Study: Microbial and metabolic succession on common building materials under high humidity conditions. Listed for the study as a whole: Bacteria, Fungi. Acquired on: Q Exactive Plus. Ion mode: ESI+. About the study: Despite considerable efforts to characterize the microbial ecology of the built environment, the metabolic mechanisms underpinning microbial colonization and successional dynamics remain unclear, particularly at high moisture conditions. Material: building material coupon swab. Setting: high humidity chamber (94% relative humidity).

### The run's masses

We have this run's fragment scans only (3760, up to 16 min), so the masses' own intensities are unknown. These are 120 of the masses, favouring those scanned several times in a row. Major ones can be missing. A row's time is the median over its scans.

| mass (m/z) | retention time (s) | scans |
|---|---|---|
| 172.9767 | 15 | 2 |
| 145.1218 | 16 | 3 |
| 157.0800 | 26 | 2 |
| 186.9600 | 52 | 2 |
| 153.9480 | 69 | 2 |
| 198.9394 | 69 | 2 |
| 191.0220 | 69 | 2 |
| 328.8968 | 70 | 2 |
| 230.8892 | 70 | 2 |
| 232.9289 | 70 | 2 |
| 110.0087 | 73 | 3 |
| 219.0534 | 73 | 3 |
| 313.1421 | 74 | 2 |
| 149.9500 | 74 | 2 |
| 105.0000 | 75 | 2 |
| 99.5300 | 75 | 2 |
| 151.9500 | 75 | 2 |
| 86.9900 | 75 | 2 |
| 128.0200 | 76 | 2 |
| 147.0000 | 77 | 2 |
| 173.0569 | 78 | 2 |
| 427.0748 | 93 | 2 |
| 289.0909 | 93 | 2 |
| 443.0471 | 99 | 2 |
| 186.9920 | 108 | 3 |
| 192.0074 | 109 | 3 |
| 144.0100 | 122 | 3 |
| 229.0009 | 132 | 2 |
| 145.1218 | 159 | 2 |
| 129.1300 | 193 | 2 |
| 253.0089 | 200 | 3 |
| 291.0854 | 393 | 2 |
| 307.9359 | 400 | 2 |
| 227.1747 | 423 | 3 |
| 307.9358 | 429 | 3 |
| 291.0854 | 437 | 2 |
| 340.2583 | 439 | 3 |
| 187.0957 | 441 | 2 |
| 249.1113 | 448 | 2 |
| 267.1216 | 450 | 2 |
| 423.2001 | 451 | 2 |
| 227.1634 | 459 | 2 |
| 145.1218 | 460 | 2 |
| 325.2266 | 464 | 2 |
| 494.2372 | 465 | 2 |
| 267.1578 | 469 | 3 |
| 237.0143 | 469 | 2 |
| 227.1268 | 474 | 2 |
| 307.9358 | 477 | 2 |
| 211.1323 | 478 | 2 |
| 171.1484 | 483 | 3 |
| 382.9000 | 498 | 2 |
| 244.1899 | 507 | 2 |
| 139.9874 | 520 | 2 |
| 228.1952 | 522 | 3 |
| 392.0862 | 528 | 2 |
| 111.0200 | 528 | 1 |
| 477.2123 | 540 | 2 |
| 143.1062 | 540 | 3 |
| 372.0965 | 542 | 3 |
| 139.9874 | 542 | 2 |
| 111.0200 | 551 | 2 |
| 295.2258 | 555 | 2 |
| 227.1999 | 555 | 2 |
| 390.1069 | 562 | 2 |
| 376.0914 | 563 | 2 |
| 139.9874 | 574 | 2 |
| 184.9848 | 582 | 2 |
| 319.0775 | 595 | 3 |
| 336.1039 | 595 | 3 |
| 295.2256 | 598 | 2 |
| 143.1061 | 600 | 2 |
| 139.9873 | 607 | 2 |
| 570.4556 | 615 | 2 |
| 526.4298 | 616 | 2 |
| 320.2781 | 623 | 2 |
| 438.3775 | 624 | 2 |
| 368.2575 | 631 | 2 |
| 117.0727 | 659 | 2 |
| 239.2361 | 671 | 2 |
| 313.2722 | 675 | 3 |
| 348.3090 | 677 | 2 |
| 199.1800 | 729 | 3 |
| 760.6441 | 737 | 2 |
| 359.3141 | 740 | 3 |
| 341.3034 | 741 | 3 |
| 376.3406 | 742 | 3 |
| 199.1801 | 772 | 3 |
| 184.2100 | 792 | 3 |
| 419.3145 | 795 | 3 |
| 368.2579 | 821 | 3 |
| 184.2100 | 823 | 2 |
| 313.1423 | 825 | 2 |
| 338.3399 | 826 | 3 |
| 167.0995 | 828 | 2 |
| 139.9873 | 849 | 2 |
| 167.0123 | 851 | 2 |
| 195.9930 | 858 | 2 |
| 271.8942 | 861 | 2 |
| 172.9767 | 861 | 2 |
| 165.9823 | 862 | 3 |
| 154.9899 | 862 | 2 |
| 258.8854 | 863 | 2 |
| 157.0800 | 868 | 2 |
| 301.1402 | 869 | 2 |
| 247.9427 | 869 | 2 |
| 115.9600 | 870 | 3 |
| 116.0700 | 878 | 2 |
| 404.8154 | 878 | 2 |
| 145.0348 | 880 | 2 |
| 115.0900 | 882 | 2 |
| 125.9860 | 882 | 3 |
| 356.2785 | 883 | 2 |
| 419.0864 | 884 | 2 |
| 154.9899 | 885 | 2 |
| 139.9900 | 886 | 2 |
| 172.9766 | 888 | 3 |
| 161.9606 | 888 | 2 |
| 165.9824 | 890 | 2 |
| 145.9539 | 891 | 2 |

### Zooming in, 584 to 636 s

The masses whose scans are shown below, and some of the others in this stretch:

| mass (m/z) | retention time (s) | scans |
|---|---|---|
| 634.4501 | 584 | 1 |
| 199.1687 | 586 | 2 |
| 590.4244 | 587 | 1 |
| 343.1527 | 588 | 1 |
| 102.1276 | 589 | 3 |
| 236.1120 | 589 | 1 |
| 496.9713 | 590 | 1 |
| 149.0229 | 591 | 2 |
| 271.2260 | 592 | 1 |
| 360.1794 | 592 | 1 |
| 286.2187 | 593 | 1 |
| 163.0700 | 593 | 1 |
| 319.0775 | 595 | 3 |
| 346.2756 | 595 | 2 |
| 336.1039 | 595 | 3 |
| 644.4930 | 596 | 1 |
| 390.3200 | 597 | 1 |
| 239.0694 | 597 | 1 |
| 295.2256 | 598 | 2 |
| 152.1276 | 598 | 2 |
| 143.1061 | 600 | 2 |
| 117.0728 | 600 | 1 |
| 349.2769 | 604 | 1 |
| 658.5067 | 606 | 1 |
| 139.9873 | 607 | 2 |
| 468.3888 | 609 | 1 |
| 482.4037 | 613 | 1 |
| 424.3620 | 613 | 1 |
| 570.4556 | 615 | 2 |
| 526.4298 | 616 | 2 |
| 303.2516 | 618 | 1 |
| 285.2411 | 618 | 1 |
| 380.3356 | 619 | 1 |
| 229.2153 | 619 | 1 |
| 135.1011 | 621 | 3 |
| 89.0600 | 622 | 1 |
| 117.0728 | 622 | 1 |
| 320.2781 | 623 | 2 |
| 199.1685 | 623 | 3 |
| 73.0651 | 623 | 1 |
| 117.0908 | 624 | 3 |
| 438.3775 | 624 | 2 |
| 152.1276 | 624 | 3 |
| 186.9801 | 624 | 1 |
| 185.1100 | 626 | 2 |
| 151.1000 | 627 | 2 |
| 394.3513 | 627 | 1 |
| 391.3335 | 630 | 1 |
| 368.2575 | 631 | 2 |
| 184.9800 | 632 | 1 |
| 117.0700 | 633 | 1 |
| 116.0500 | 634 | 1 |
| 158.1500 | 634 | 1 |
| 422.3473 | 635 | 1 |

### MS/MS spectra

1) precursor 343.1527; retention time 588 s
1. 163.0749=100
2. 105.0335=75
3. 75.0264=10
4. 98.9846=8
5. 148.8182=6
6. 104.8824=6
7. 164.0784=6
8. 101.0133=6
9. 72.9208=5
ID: [M+H]+ of C20H22O5; best candidate, uncertain: Di(propylene glycol) dibenzoate, CC(COCC(C)OC(=O)c1ccccc1)OC(=O)c1ccccc1. Confidence 0.60.
Ranked candidates for C20H22O5 [M+H]+: Di(propylene glycol) dibenzoate, CC(COCC(C)OC(=O)c1ccccc1)OC(=O)c1ccccc1: 60%; 2-(2-benzoyloxypropoxy)propyl benzoate, CC(COC(=O)c1ccccc1)OCC(C)OC(=O)c1ccccc1: 11%; 3-(3-benzoyloxypropoxy)propyl benzoate, O=C(OCCCOCCCOC(=O)c1ccccc1)c1ccccc1: 10%; 2-(1-benzoyloxypropan-2-yloxy)propyl benzoate, CC(COC(=O)c1ccccc1)OC(C)COC(=O)c1ccccc1: 9%; none of these: 10%
Annotated peaks: 163.0749 C10H11O2+ (loss of C10H12O3); 105.0335 C7H5O+

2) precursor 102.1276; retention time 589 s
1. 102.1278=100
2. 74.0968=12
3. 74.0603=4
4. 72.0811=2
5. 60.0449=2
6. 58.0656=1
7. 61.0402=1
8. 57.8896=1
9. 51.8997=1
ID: Likely Triethylamine, CCN(CC)CC (C6H15N, [M+H]+). Confidence 0.81.
Ranked candidates for C6H15N [M+H]+: Triethylamine, CCN(CC)CC: 81%; none of these: 19%
Annotated peaks: 102.1278 precursor; 74.0968 C4H12N+ (loss of C2H4); 72.0811 C4H10N+ (loss of C2H6); 58.0656 C3H8N+ (loss of C3H8)

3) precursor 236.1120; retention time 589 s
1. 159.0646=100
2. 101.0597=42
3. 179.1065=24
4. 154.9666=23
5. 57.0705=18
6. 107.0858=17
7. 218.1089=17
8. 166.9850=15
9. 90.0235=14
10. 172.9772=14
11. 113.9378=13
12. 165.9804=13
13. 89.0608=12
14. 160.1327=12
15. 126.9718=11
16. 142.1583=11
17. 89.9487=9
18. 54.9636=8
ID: Likely formula C9H14O6 ([M+NH4]+, ion C9H18NO6+). This scan alone may not settle the call. Confidence 0.92.
Ranked candidates for C9H14O6 [M+NH4]+: 1,1-diacetyloxypropan-2-yl acetate, CC(=O)OC(C)C(OC(C)=O)OC(C)=O: 21%; triacetin, CC(=O)OCC(COC(C)=O)OC(C)=O: 20%; none of these: 59%
Annotated peaks: 159.0646 C7H11O4+ (loss of C2H7NO2); 107.0858 C8H11+; 101.0597 C5H9O2+ (loss of C4H9NO4); 57.0705 C4H9+ (loss of C5H9NO6)

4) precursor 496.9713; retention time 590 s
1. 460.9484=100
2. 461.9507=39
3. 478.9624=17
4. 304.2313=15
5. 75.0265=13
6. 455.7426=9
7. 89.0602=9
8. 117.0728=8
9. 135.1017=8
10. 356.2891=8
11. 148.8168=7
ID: Likely inorganic or metal-containing ion. Confidence 0.80.

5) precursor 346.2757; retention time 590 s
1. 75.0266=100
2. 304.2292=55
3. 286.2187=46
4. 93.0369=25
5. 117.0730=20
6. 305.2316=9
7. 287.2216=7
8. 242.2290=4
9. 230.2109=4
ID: Mass differences fit C3H6 to 304.2292. Tentative formulas, best first: C19H40NO2S+ 0.43.

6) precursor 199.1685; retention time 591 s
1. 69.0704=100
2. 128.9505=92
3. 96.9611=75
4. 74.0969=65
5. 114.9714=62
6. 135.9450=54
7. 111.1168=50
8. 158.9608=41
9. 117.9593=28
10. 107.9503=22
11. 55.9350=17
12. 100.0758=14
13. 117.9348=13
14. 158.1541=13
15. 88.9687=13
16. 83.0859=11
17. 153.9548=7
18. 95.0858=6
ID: Likely formula C12H22O2 ([M+H]+, ion C12H23O2+). Much of the strong signal is not assigned to this ion.

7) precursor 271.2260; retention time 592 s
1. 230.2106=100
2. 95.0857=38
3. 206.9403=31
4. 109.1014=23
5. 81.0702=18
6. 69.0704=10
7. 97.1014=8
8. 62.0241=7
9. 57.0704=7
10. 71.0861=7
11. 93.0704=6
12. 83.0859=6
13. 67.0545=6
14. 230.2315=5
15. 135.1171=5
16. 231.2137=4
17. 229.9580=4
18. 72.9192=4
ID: Likely formula C16H30O3 ([M+H]+, ion C16H31O3+). Much of the strong signal is not assigned to this ion.

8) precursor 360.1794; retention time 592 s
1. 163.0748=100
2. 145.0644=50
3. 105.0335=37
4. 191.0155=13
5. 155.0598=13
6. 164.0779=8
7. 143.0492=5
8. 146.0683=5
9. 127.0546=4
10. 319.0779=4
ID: Elutes with scan 1, and together they fit one molecule, C20H22O5, as [M+H]+ there and [M+NH4]+ here. The ion is then C20H26NO5+.
Annotated peaks: 163.0748 C10H11O2+ (loss of C10H15NO3); 145.0644 C10H9O+; 143.0492 C10H7O+; 127.0546 C10H7+; 105.0335 C7H5O+

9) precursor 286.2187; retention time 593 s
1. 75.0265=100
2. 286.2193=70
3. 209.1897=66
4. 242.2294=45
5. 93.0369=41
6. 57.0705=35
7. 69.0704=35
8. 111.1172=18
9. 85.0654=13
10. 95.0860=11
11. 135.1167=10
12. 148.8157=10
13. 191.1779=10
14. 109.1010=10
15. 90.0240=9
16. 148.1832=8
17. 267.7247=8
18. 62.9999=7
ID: Mass differences fit CO2 to 242.2294. Low-mass fragments fit 111.1172 C8H15+, 109.1010 C8H13+, 95.0860 C7H11+, 85.0654 C5H9O+, 69.0704 C5H9+, 57.0705 C4H9+.

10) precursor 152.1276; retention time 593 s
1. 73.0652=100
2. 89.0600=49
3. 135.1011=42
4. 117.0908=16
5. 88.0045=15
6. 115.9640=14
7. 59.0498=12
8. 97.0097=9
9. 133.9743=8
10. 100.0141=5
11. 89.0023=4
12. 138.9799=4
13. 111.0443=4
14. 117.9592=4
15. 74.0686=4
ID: [M+NH4]+ of C6H14O3; best candidate, uncertain: 2-(2-Ethoxyethoxy)ethanol, CCOCCOCCO. Confidence 0.65.
Ranked candidates for C6H14O3 [M+NH4]+: 2-(2-Ethoxyethoxy)ethanol, CCOCCOCCO: 65%; none of these: 35%
Annotated peaks: 135.1011 C6H15O3+ (loss of NH3); 117.0908 C6H13O2+ (loss of H2O + NH3); 89.0600 C4H9O2+; 73.0652 C4H9O+; 59.0498 C3H7O+

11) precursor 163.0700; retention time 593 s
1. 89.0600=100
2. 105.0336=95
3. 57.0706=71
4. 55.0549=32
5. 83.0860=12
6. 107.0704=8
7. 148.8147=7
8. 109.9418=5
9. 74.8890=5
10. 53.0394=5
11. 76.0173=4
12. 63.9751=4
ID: Low-mass fragments fit 107.0704 C4H11O3+, 89.0600 C4H9O2+.

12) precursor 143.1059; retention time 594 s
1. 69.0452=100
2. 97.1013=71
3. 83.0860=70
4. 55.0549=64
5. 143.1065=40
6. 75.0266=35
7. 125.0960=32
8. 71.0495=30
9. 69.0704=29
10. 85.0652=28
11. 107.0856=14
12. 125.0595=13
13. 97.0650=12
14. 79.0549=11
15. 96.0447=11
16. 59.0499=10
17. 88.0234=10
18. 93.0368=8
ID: Likely formula C8H14O2 ([M+H]+, ion C8H15O2+). Confidence 0.95.
Ranked candidates for C8H14O2 [M+H]+: CCCC1CCCC(=O)O1: 14%; Cyclohexyl acetate, CC(=O)OC1CCCCC1: 7%; hex-2-enyl acetate, CCCC=CCOC(C)=O: 3%; none of these: 76%
Annotated peaks: 143.1065 precursor; 125.0960 C8H13O+ (loss of H2O); 107.0856 C8H11+ (loss of 2 H2O); 97.1013 C7H13+ (loss of CH2O2); 97.0650 C6H9O+ (loss of C2H6O); 85.0652 C5H9O+ (loss of C3H6O); 83.0860 C6H11+ (loss of C2H4O2); 79.0549 C6H7+; 69.0704 C5H9+ (loss of C3H6O2); 59.0499 C3H7O+ (loss of C5H8O); 55.0549 C4H7+ (loss of C4H8O2)

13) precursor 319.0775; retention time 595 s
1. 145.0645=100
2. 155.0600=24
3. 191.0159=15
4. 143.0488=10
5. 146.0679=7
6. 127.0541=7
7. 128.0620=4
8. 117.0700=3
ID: Likely formula C20H14O2S ([M+H]+, ion C20H15O2S+). Confidence 0.95.
Ranked candidates for C20H14O2S [M+H]+: 2-naphthalen-2-ylsulfonylnaphthalene, O=S(=O)(c1ccc2ccccc2c1)c1ccc2ccccc2c1: 18%; 1-naphthalen-1-ylsulfonylnaphthalene, O=S(=O)(c1cccc2ccccc12)c1cccc2ccccc12: 15%; 2-naphthalen-1-ylsulfonylnaphthalene, O=S(=O)(c1ccc2ccccc2c1)c1cccc2ccccc12: 10%; none of these: 57%
Annotated peaks: 191.0159 C10H7O2S+ (loss of C10H8); 145.0645 C10H9O+ (loss of C10H6OS); 143.0488 C10H7O+ (loss of C10H8OS); 127.0541 C10H7+ (loss of C10H8O2S)

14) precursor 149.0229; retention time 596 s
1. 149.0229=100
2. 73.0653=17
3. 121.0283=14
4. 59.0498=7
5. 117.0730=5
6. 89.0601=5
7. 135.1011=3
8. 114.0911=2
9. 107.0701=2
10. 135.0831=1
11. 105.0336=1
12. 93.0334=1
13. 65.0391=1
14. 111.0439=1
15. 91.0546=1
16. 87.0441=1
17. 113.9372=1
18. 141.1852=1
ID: The ion is C8H5O3+. May be an in-source fragment.

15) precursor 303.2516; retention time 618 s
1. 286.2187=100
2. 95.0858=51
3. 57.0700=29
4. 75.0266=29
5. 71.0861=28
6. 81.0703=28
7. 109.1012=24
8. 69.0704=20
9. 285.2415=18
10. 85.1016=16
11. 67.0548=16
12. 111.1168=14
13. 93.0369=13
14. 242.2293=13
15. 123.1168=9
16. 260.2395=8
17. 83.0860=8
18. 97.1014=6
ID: The ion is C17H35O4+. Confidence 1.00.
Annotated peaks: 285.2415 C17H33O3+ (loss of H2O); 123.1168 C9H15+; 111.1168 C8H15+ (loss of C9H20O4); 109.1012 C8H13+; 97.1014 C7H13+; 95.0858 C7H11+; 85.1016 C6H13+; 83.0860 C6H11+; 81.0703 C6H9+; 71.0861 C5H11+; 69.0704 C5H9+; 67.0548 C5H7+; 57.0700 C4H9+

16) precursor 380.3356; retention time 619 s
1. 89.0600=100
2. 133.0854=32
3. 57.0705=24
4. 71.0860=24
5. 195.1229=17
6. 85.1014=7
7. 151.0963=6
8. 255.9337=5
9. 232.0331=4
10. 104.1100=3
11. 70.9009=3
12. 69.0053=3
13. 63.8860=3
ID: [M+NH4]+ of C20H42O5; probably 3,6,9,12-Tetraoxatetracosan-1-ol, CCCCCCCCCCCCOCCOCCOCCOCCO or a near isomer. Confidence 0.80.
Annotated peaks: 195.1229 C8H19O5+ (loss of C12H27N); 151.0963 C6H15O4+; 85.1014 C6H13+; 71.0860 C5H11+; 57.0705 C4H9+

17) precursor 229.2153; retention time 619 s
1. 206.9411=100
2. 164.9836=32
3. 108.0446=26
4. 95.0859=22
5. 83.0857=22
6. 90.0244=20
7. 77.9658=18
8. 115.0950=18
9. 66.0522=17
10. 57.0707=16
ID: Likely formula C14H28O2 ([M+H]+, ion C14H29O2+).

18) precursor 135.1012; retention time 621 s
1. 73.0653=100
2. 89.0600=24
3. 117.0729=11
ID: Likely 2-(2-Ethoxyethoxy)ethanol, CCOCCOCCO (C6H14O3, [M+H]+). Confidence 0.80.
Ranked candidates for C6H14O3 [M+H]+: 2-(2-Ethoxyethoxy)ethanol, CCOCCOCCO: 80%; none of these: 20%
Annotated peaks: 89.0600 C4H9O2+ (loss of C2H6O); 73.0653 C4H9O+ (piece *CCOCC)

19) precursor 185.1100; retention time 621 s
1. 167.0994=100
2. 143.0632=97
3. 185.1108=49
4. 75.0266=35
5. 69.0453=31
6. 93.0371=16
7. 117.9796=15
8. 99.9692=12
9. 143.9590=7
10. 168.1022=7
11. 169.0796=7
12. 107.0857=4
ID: Mass differences fit H2O to 167.0994, C3H6 to 143.0632. Low-mass fragments fit 69.0453 C3H5N2+.

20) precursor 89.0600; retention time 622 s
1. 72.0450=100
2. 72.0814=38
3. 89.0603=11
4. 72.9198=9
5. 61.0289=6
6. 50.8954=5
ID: Tentative composition C4H9O2+. May be an in-source fragment. Much of the strong signal is not assigned to this ion.

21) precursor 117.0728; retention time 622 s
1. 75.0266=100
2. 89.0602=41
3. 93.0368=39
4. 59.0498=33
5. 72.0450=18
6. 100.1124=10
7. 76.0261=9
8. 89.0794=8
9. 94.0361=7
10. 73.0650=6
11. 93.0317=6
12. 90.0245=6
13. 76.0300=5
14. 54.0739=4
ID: Mass differences fit C3H6 to 75.0266.

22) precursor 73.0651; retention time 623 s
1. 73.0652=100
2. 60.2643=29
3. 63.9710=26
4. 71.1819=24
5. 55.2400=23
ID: The ion is C4H9O+. This scan alone may not settle the call.

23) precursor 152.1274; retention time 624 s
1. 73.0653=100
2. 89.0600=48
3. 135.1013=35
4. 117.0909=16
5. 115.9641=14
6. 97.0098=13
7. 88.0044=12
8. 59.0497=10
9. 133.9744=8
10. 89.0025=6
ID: [M+NH4]+ of C6H14O3; best candidate, uncertain: 2-(2-Ethoxyethoxy)ethanol, CCOCCOCCO. Confidence 0.65.
Ranked candidates for C6H14O3 [M+NH4]+: 2-(2-Ethoxyethoxy)ethanol, CCOCCOCCO: 65%; none of these: 35%
Annotated peaks: 135.1013 C6H15O3+ (loss of NH3); 117.0909 C6H13O2+ (loss of H2O + NH3); 89.0600 C4H9O2+; 73.0653 C4H9O+; 59.0497 C3H7O+

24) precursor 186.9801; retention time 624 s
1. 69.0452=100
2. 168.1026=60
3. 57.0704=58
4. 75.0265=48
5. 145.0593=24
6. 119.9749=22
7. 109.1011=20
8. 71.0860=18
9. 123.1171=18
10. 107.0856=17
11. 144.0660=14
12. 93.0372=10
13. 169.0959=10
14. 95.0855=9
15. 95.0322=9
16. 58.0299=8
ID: Unknown.

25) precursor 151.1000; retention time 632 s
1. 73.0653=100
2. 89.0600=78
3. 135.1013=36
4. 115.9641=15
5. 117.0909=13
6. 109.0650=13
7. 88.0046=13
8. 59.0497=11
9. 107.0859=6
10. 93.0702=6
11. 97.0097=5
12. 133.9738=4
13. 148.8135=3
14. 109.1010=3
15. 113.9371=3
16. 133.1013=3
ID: Low-mass fragments fit 109.0650 C7H9O+, 107.0859 C8H11+, 93.0702 C7H9+.

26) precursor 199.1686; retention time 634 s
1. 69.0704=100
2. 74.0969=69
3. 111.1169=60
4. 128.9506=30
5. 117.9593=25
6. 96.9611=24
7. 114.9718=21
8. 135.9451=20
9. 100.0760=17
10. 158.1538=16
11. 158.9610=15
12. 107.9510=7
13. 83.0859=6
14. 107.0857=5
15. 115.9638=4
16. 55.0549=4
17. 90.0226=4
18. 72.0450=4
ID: The ion is C12H23O2+. Much of the strong signal is not assigned to this ion.

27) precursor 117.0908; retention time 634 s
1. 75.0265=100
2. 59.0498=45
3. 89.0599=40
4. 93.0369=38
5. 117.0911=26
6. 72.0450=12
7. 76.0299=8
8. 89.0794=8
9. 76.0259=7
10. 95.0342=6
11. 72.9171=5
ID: The ion is C6H13O2+. This scan alone may not settle the call. Much of the strong signal is not assigned to this ion.

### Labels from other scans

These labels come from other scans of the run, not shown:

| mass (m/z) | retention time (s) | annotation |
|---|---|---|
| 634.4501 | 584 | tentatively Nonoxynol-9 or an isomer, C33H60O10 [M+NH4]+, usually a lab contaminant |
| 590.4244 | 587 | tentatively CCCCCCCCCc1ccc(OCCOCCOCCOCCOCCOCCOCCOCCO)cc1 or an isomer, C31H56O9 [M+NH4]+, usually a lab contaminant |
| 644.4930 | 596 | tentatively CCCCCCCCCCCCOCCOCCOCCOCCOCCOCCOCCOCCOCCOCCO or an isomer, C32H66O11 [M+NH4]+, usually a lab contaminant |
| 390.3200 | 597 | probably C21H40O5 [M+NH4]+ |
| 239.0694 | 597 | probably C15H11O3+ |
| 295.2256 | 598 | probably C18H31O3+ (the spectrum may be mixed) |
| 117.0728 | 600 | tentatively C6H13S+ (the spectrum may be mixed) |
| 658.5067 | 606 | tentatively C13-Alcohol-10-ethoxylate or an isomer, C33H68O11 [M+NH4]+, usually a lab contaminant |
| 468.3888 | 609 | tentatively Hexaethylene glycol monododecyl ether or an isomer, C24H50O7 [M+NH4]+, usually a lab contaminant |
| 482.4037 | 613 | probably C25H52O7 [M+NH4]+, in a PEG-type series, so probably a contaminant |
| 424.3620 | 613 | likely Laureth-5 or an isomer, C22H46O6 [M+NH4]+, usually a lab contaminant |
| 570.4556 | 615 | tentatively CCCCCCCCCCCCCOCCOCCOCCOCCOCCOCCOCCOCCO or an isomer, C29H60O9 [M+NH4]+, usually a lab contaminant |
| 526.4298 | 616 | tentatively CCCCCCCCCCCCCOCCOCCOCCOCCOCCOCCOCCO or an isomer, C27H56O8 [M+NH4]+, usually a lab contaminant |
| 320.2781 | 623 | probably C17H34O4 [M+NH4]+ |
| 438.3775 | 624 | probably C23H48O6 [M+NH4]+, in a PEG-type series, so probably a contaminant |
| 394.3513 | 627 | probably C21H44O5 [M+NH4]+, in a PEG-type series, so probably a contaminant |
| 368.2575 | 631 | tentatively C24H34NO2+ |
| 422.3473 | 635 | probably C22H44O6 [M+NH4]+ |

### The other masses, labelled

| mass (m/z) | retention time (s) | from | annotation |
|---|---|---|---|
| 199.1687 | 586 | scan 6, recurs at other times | probably C12H22O2 [M+H]+ (the spectrum may be mixed) (perhaps background, or a peak's tail) |
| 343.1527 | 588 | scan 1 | tentatively Di(propylene glycol) dibenzoate, C20H22O5 [M+H]+, usually a lab contaminant |
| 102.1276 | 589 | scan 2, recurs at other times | likely Triethylamine, C6H15N [M+H]+, usually a lab contaminant (perhaps background, or a peak's tail) |
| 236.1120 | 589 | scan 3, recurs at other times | probably C9H14O6 [M+NH4]+ (perhaps background, or a peak's tail) |
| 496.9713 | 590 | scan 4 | probably an inorganic or metal-containing ion |
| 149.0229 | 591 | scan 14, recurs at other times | probably C8H5O3+ (perhaps background, or a peak's tail) |
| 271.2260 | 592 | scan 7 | probably C16H30O3 [M+H]+ (the spectrum may be mixed) |
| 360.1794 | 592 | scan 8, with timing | probably [M+NH4]+ of the molecule that gives 343.1527 (tentatively Di(propylene glycol) dibenzoate), usually a lab contaminant |
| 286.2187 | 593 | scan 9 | unknown |
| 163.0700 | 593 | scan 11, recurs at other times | unknown (perhaps background, or a peak's tail) |
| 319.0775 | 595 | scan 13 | probably C20H14O2S [M+H]+ |
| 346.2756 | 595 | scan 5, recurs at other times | unknown (perhaps background, or a peak's tail) |
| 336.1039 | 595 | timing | probably [M+NH4]+ of the molecule that gives 319.0775 (C20H14O2S) |
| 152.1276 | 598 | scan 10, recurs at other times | tentatively 2-(2-Ethoxyethoxy)ethanol, C6H14O3 [M+NH4]+, usually a lab contaminant (perhaps background, or a peak's tail) |
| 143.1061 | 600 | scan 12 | probably C8H14O2 [M+H]+ |
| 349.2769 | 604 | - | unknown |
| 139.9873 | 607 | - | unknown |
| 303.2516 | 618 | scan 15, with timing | probably [M+H]+ of the molecule that gives 320.2781 (C17H34O4) |
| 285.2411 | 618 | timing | probably [M+H-H2O]+ of the molecule that gives 320.2781 (C17H34O4) |
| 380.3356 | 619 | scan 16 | likely 3,6,9,12-Tetraoxatetracosan-1-ol or an isomer, C20H42O5 [M+NH4]+, usually a lab contaminant |
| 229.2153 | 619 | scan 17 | probably C14H28O2 [M+H]+ |
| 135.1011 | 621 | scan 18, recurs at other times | likely 2-(2-Ethoxyethoxy)ethanol, C6H14O3 [M+H]+, usually a lab contaminant (perhaps background, or a peak's tail) |
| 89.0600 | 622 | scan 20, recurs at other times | tentatively C4H9O2+ (the spectrum may be mixed) (perhaps background, or a peak's tail) |
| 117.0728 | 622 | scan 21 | unknown |
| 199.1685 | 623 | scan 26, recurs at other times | probably C12H23O2+ (the spectrum may be mixed) (perhaps background, or a peak's tail) |
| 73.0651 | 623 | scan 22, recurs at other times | probably C4H9O+ (perhaps background, or a peak's tail) |
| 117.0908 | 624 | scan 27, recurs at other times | probably C6H13O2+ (the spectrum may be mixed) (perhaps background, or a peak's tail) |
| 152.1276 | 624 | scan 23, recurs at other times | tentatively 2-(2-Ethoxyethoxy)ethanol, C6H14O3 [M+NH4]+, usually a lab contaminant (perhaps background, or a peak's tail) |
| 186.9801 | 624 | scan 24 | unknown |
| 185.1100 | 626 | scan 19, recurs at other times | unknown (perhaps background, or a peak's tail) |
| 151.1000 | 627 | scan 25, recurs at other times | unknown (perhaps background, or a peak's tail) |
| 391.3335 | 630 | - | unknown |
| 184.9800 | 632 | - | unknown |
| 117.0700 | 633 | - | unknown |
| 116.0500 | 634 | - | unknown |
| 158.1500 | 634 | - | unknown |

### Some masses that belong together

- At 588 s, 2 masses probably come from one molecule, tentatively Di(propylene glycol) dibenzoate (C20H22O5), usually a lab contaminant: 343.1527 [M+H]+ and 360.1794 [M+NH4]+.
- At 595 s, 2 masses probably come from one molecule, C20H14O2S: 319.0775 [M+H]+ and 336.1039 [M+NH4]+.
- At 623 s, 3 masses probably come from one molecule, C17H34O4: 320.2781 [M+NH4]+, 303.2516 [M+H]+ and 285.2411 [M+H-H2O]+.